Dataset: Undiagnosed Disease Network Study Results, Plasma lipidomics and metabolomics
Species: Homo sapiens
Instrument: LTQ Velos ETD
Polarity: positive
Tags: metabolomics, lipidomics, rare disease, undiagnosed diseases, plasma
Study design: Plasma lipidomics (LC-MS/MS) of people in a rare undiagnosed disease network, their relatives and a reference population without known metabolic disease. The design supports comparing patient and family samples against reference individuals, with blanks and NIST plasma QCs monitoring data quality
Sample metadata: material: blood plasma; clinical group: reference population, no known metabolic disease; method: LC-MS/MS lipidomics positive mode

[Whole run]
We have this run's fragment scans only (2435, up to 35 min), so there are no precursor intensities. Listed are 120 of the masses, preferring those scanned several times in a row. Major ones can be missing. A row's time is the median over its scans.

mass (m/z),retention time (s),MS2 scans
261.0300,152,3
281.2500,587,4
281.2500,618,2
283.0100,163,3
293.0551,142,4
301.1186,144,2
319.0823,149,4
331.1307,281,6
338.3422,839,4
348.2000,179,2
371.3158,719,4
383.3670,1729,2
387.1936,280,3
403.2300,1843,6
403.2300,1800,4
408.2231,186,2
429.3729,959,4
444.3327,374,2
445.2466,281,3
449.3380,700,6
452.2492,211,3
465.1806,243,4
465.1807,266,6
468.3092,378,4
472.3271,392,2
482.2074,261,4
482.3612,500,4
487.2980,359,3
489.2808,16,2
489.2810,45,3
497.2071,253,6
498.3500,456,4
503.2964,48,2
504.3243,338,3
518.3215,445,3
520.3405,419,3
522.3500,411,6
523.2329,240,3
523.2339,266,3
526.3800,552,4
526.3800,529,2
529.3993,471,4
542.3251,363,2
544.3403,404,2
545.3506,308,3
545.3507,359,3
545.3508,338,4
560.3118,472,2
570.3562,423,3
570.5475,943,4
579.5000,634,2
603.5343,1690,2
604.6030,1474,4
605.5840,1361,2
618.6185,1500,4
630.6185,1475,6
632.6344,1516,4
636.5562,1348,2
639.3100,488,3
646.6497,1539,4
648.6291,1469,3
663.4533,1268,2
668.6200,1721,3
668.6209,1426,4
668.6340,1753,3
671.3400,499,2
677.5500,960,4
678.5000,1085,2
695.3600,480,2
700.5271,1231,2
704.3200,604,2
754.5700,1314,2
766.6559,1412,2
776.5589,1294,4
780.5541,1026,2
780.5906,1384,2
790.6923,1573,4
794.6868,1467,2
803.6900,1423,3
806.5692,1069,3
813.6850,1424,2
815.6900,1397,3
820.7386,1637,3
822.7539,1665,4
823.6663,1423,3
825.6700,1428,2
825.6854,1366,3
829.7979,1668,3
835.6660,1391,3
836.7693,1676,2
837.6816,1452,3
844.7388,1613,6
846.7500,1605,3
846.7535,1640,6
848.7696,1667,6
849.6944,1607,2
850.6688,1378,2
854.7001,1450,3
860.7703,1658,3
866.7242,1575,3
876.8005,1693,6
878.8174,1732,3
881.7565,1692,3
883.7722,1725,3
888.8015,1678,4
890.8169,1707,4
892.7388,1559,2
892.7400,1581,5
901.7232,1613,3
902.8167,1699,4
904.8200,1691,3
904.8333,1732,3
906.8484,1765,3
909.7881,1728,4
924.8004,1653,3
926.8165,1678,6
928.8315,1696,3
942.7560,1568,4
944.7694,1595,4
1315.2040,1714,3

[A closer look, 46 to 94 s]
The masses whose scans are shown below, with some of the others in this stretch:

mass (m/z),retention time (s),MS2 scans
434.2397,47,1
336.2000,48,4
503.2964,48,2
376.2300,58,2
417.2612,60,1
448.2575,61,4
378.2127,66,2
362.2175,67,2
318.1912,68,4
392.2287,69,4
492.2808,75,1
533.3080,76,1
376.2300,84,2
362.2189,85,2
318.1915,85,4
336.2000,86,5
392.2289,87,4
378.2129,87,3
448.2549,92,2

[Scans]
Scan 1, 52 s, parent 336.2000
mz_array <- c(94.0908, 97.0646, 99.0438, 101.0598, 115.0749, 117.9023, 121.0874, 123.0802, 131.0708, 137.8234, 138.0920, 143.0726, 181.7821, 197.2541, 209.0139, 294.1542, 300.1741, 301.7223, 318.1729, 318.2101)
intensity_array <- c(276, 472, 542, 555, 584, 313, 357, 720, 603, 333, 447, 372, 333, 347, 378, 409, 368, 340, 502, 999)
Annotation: Ion formula probably C15H30NO7+. Another ion of the same compound would help confirm this.
Fragment ions:
97.0646 C6H9O+
99.0438 C5H7O2+
101.0598 C5H9O2+
115.0749 C6H11O2+
123.0802 C8H11O+
131.0708 C6H11O3+
138.0920 C8H12NO+
143.0726 C10H9N+•
294.1542 C12H24NO7+ (C3H6 lost)

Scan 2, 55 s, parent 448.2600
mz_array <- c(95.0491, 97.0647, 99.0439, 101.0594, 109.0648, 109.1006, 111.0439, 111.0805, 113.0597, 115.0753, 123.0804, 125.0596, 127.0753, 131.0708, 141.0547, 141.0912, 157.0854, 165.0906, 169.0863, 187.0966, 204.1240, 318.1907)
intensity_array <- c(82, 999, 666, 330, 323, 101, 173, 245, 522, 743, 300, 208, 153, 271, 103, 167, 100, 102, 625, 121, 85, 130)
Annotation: Formula candidates: C25H39NO4P+ 0.42; C27H34N3O3+ 0.28. By mass alone: 131.0708 C6H11O3+, 109.1006 C8H13+.

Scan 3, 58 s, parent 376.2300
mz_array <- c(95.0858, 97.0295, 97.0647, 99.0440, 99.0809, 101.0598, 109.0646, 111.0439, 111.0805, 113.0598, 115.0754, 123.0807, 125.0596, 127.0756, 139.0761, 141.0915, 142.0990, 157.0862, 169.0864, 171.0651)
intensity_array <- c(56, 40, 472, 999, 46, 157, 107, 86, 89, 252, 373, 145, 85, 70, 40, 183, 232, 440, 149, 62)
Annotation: Formula candidates: C16H35NNaO7+ 0.79. If right, neutral C16H35NO7, [M+Na]+. If C16H35NNaO7+: fragments: 171.0651 C8H11O4+, 169.0864 C9H13O3+, 157.0862 C8H13O3+, 141.0915 C8H13O2+, 139.0761 C8H11O2+, 127.0756 C7H11O2+, 125.0596 C7H9O2+, 123.0807 C8H11O+, 115.0754 C6H11O2+, 113.0598 C6H9O2+, 111.0805 C7H11O+, 111.0439 C6H7O2+, 109.0646 C7H9O+, 101.0598 C5H9O2+, 99.0809 C6H11O+, 99.0440 C5H7O2+, 97.0647 C6H9O+, 95.0858 C7H11+.

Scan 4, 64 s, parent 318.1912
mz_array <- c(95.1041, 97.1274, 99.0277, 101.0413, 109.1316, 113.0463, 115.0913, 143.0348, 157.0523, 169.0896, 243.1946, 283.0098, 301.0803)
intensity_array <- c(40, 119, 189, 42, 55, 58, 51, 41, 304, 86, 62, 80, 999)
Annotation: Ion formula probably C15H28NO6+. This scan alone may not settle the call. Some main peaks are unassigned, so the spectrum may be mixed.

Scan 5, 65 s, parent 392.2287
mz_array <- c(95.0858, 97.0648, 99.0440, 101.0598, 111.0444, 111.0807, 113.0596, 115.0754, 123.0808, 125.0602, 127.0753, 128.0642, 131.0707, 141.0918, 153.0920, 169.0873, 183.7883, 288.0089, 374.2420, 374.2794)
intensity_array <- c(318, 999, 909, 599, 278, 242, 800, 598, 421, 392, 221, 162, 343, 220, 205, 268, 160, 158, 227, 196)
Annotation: Ion formula probably C18H34NO8+.
Fragment ions:
95.0858 C7H11+
97.0648 C6H9O+
99.0440 C5H7O2+
101.0598 C5H9O2+
111.0444 C6H7O2+
111.0807 C7H11O+
113.0596 C6H9O2+
115.0754 C6H11O2+
123.0808 C8H11O+
125.0602 C7H9O2+
127.0753 C7H11O2+
131.0707 C6H11O3+
141.0918 C8H13O2+
153.0920 C9H13O2+

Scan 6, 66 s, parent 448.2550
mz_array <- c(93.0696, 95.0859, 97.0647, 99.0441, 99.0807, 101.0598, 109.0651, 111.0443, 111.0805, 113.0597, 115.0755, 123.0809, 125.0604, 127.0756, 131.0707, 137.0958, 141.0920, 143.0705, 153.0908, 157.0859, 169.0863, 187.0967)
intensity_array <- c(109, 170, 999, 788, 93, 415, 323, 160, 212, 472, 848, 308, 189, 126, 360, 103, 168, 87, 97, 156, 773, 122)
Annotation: Ion formula probably C21H38NO9+.
Fragment ions:
93.0696 C7H9+
95.0859 C7H11+
97.0647 C6H9O+
99.0441 C5H7O2+
99.0807 C6H11O+
101.0598 C5H9O2+
109.0651 C7H9O+
111.0443 C6H7O2+
111.0805 C7H11O+
113.0597 C6H9O2+
115.0755 C6H11O2+
123.0809 C8H11O+
125.0604 C7H9O2+
127.0756 C7H11O2+
131.0707 C6H11O3+
137.0958 C9H13O+
141.0920 C8H13O2+
143.0705 C7H11O3+
153.0908 C9H13O2+
157.0859 C8H13O3+
169.0863 C9H13O3+
187.0967 C9H15O4+

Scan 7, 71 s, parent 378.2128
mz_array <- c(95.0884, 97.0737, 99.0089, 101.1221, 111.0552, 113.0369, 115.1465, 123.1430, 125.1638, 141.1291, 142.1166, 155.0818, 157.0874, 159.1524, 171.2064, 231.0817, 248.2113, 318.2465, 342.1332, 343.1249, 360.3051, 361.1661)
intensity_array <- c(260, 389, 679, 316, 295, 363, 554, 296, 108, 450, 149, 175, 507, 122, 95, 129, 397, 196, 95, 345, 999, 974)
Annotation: Ion formula probably C17H32NO8+. This scan alone may not settle the call. Some main peaks are unassigned, so the spectrum may be mixed.

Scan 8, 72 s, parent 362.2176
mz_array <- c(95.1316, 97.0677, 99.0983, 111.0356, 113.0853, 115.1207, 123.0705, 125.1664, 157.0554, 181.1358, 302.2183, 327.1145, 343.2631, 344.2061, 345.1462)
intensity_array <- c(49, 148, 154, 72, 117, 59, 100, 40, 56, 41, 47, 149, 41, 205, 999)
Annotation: The ion is C17H32NO7+. This scan alone may not settle the call. Some main peaks are unassigned, so the spectrum may be mixed.

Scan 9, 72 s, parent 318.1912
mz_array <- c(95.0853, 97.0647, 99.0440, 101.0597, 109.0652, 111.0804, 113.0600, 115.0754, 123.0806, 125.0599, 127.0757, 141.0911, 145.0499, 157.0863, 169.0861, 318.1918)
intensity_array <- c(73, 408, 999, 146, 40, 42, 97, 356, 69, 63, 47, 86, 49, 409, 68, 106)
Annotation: Ion C15H28NO6+, likely [M+NH4]+ of C15H24O6; structure open.
Ranked candidates for C15H24O6 [M+NH4]+:
CC=COC1C(C2COC(C)(C)O2)OC2OC(C)(C)OC21: 0.11
other: 0.89
Fragment ions:
95.0853 C7H11+
97.0647 C6H9O+
99.0440 C5H7O2+
101.0597 C5H9O2+
109.0652 C7H9O+
111.0804 C7H11O+
113.0600 C6H9O2+
115.0754 C6H11O2+
123.0806 C8H11O+
125.0599 C7H9O2+
127.0757 C7H11O2+
141.0911 C8H13O2+
145.0499 C6H9O4+
157.0863 C8H13O3+
169.0861 C9H13O3+
318.1918 C15H28NO6+ precursor

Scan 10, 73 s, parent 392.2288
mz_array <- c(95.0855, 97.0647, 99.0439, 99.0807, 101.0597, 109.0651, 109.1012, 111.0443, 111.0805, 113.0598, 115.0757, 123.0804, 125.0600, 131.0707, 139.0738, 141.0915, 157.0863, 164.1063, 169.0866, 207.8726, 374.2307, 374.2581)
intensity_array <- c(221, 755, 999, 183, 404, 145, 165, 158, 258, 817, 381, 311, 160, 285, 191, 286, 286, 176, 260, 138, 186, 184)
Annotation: Ion formula probably C18H34NO8+.
Fragment ions:
95.0855 C7H11+
97.0647 C6H9O+
99.0439 C5H7O2+
99.0807 C6H11O+
101.0597 C5H9O2+
109.0651 C7H9O+
109.1012 C8H13+
111.0443 C6H7O2+
111.0805 C7H11O+
113.0598 C6H9O2+
115.0757 C6H11O2+
123.0804 C8H11O+
125.0600 C7H9O2+
131.0707 C6H11O3+
141.0915 C8H13O2+
157.0863 C8H13O3+
164.1063 C10H14NO+
169.0866 C9H13O3+

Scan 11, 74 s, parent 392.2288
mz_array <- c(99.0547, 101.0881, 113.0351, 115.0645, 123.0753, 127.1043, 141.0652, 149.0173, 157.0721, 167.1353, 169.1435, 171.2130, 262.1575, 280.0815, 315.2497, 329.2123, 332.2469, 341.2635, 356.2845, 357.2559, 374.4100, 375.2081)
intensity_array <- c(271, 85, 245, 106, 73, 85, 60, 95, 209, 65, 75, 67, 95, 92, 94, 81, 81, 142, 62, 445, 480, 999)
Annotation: Ion formula probably C19H30N5O4+.

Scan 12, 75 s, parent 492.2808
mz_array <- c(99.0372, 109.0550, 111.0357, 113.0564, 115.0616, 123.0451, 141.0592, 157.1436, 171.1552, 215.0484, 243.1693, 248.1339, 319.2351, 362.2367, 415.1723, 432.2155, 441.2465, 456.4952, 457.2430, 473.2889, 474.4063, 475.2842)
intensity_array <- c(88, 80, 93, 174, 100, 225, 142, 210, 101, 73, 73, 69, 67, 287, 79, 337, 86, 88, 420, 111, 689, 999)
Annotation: Neutral losses: H2O + NH3 to 457.2430. By mass alone: 123.0451 C7H7O2+.

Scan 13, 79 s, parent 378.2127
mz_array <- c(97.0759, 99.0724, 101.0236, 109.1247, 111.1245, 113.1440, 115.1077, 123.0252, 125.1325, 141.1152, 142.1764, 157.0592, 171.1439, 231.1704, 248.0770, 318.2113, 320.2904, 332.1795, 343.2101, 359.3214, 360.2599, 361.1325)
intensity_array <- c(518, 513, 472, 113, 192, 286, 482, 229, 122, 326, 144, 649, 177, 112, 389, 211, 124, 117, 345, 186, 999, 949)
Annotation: By mass alone: 125.1325 C9H17+, 101.0236 C4H5O3+, 97.0759 C5H9N2+.

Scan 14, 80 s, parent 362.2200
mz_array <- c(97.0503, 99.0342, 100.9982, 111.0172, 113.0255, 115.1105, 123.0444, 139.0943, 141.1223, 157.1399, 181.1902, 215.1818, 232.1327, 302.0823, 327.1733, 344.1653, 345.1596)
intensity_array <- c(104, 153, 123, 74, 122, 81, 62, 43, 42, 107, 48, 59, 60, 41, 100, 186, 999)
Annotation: By mass alone: 123.0444 C7H7O2+, 97.0503 C3H5N4+.

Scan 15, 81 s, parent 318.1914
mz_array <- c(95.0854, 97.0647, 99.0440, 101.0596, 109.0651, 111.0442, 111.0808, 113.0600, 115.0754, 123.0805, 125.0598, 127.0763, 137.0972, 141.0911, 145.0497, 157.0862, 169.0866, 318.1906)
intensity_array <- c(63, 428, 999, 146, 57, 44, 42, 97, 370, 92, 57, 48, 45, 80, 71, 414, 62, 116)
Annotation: Ion C15H28NO6+, likely [M+NH4]+ of C15H24O6; structure open.
Ranked candidates for C15H24O6 [M+NH4]+:
CC=COC1C(C2COC(C)(C)O2)OC2OC(C)(C)OC21: 0.11
other: 0.89
Fragment ions:
95.0854 C7H11+
97.0647 C6H9O+
99.0440 C5H7O2+
101.0596 C5H9O2+
109.0651 C7H9O+
111.0442 C6H7O2+
111.0808 C7H11O+
113.0600 C6H9O2+
115.0754 C6H11O2+
123.0805 C8H11O+
125.0598 C7H9O2+
127.0763 C7H11O2+
137.0972 C9H13O+
141.0911 C8H13O2+
145.0497 C6H9O4+
157.0862 C8H13O3+
169.0866 C9H13O3+
318.1906 C15H28NO6+ precursor

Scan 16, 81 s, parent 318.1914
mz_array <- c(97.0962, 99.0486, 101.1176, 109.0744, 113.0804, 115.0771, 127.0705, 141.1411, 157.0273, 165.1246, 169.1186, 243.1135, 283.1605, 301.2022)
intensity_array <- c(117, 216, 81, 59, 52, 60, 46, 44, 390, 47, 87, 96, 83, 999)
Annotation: The ion is C15H28NO6+. This scan alone may not settle the call. Some main peaks are unassigned, so the spectrum may be mixed.

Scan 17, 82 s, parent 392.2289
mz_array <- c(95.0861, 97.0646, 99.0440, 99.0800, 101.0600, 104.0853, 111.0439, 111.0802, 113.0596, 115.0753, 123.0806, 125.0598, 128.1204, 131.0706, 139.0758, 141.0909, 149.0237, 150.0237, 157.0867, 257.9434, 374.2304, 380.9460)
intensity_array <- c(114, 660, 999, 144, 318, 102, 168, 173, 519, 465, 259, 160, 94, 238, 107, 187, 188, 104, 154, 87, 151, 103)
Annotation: Ion formula probably C18H34NO8+.
Fragment ions:
95.0861 C7H11+
97.0646 C6H9O+
99.0440 C5H7O2+
99.0800 C6H11O+
101.0600 C5H9O2+
111.0439 C6H7O2+
111.0802 C7H11O+
113.0596 C6H9O2+
115.0753 C6H11O2+
123.0806 C8H11O+
125.0598 C7H9O2+
131.0706 C6H11O3+
139.0758 C8H11O2+
141.0909 C8H13O2+
149.0237 C8H5O3+
157.0867 C8H13O3+

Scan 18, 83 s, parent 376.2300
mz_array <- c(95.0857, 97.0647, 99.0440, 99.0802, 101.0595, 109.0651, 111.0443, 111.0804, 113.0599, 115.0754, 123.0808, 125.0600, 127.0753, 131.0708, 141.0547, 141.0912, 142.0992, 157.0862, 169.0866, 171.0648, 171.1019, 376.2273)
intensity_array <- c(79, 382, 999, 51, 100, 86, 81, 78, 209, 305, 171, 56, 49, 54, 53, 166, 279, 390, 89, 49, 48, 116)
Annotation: By mass alone: 131.0708 C6H11O3+, 123.0808 C8H11O+, 109.0651 C7H9O+, 95.0857 C7H11+.

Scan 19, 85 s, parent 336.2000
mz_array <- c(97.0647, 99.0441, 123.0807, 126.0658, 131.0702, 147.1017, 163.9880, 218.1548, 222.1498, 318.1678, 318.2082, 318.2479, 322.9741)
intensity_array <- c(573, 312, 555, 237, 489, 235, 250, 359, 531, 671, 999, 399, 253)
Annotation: Ion formula probably C15H30NO7+. Another ion of the same compound would help confirm this.
Fragment ions:
97.0647 C6H9O+
99.0441 C5H7O2+
123.0807 C8H11O+
131.0702 C6H11O3+
147.1017 C7H15O3+
218.1548 C14H20NO+
222.1498 C13H20NO2+

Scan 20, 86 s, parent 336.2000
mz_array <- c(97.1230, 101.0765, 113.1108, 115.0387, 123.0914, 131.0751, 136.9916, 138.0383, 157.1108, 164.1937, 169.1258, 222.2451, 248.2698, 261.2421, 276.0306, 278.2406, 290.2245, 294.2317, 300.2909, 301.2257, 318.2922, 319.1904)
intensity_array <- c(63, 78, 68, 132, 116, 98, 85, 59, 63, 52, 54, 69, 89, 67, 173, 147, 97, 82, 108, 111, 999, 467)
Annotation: By mass alone: 123.0914 C7H11N2+, 115.0387 C5H7O3+.

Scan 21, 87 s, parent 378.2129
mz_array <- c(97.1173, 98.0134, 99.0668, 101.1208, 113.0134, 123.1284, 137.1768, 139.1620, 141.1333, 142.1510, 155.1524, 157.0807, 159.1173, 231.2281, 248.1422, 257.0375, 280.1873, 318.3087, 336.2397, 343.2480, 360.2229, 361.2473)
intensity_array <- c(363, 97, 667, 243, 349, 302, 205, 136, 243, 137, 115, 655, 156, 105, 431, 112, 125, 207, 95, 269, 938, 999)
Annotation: Ion formula probably C17H32NO8+. This scan alone may not settle the call.

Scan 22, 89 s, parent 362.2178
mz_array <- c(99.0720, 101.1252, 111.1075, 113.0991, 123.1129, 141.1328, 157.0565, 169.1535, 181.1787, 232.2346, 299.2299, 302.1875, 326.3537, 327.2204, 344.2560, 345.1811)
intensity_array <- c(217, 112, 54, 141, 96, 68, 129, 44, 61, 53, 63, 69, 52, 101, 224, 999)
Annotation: Ion formula probably C17H32NO7+. This scan alone may not settle the call.

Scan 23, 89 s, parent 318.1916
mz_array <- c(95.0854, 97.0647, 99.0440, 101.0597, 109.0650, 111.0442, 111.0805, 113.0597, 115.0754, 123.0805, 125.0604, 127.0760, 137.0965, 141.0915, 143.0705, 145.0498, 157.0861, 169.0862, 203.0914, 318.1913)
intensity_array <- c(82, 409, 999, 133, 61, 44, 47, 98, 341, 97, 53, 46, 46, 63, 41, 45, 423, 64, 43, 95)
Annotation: Ion C15H28NO6+, likely [M+NH4]+ of C15H24O6; structure open.
Ranked candidates for C15H24O6 [M+NH4]+:
CC=COC1C(C2COC(C)(C)O2)OC2OC(C)(C)OC21: 0.11
other: 0.89
Fragment ions:
95.0854 C7H11+
97.0647 C6H9O+
99.0440 C5H7O2+
101.0597 C5H9O2+
109.0650 C7H9O+
111.0442 C6H7O2+
111.0805 C7H11O+
113.0597 C6H9O2+
115.0754 C6H11O2+
123.0805 C8H11O+
125.0604 C7H9O2+
127.0760 C7H11O2+
137.0965 C9H13O+
141.0915 C8H13O2+
143.0705 C7H11O3+
145.0498 C6H9O4+
157.0861 C8H13O3+
169.0862 C9H13O3+
203.0914 C9H15O5+
318.1913 C15H28NO6+ precursor

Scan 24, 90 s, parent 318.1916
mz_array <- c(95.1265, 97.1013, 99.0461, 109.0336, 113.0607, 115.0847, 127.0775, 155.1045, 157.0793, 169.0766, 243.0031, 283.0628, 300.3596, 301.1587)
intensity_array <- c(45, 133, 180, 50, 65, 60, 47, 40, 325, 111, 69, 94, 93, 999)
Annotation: The ion is C15H28NO6+. This scan alone may not settle the call. Some main peaks are unassigned, so the spectrum may be mixed.

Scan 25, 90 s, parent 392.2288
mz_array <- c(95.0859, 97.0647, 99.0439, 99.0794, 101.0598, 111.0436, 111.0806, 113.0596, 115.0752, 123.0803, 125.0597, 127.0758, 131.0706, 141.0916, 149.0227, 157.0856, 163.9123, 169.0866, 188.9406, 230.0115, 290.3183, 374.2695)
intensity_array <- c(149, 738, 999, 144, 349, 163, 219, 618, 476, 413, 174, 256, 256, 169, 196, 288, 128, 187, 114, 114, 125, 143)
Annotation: Ion formula probably C18H34NO8+.
Fragment ions:
95.0859 C7H11+
97.0647 C6H9O+
99.0439 C5H7O2+
101.0598 C5H9O2+
111.0436 C6H7O2+
111.0806 C7H11O+
113.0596 C6H9O2+
115.0752 C6H11O2+
123.0803 C8H11O+
125.0597 C7H9O2+
127.0758 C7H11O2+
131.0706 C6H11O3+
141.0916 C8H13O2+
149.0227 C8H5O3+
157.0856 C8H13O3+
169.0866 C9H13O3+

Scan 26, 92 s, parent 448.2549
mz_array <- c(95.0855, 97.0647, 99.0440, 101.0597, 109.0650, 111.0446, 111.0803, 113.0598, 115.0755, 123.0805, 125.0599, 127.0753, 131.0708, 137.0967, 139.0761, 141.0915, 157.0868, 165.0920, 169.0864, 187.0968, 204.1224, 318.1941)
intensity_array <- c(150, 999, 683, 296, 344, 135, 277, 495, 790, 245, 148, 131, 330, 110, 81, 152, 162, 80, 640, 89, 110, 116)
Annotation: Ion formula probably C21H38NO9+.
Fragment ions:
95.0855 C7H11+
97.0647 C6H9O+
99.0440 C5H7O2+
101.0597 C5H9O2+
109.0650 C7H9O+
111.0446 C6H7O2+
111.0803 C7H11O+
113.0598 C6H9O2+
115.0755 C6H11O2+
123.0805 C8H11O+
125.0599 C7H9O2+
127.0753 C7H11O2+
131.0708 C6H11O3+
137.0967 C9H13O+
139.0761 C8H11O2+
141.0915 C8H13O2+
157.0868 C8H13O3+
165.0920 C10H13O2+
169.0864 C9H13O3+
187.0968 C9H15O4+
204.1224 C9H18NO4+

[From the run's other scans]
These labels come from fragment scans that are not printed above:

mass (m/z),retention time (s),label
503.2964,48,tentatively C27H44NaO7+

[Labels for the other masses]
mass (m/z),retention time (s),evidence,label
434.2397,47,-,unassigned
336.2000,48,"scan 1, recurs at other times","tentatively C15H30NO7+ (perhaps background, or a peak's tail)"
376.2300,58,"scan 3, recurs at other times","unassigned (perhaps background, or a peak's tail)"
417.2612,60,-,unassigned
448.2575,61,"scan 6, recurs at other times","tentatively C21H38NO9+ (perhaps background, or a peak's tail)"
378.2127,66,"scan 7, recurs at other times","tentatively C17H32NO8+ (the spectrum may be mixed) (perhaps background, or a peak's tail)"
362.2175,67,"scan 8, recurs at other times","probably C17H32NO7+ (the spectrum may be mixed) (perhaps background, or a peak's tail)"
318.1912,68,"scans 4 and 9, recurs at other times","probably C15H24O6 [M+NH4]+ (perhaps background, or a peak's tail)"
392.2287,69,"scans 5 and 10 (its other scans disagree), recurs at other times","tentatively C18H34NO8+ (perhaps background, or a peak's tail)"
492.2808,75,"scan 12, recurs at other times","unassigned (perhaps background, or a peak's tail)"
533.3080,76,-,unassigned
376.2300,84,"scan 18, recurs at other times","unassigned (perhaps background, or a peak's tail)"
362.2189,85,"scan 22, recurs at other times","tentatively C17H32NO7+ (perhaps background, or a peak's tail)"
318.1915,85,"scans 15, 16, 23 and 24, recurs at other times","probably C15H24O6 [M+NH4]+ (perhaps background, or a peak's tail)"
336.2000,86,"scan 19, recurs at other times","tentatively C15H30NO7+ (perhaps background, or a peak's tail)"
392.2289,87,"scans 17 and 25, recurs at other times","tentatively C18H34NO8+ (perhaps background, or a peak's tail)"
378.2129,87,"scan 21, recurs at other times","tentatively C17H32NO8+ (perhaps background, or a peak's tail)"
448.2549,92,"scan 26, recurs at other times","tentatively C21H38NO9+ (perhaps background, or a peak's tail)"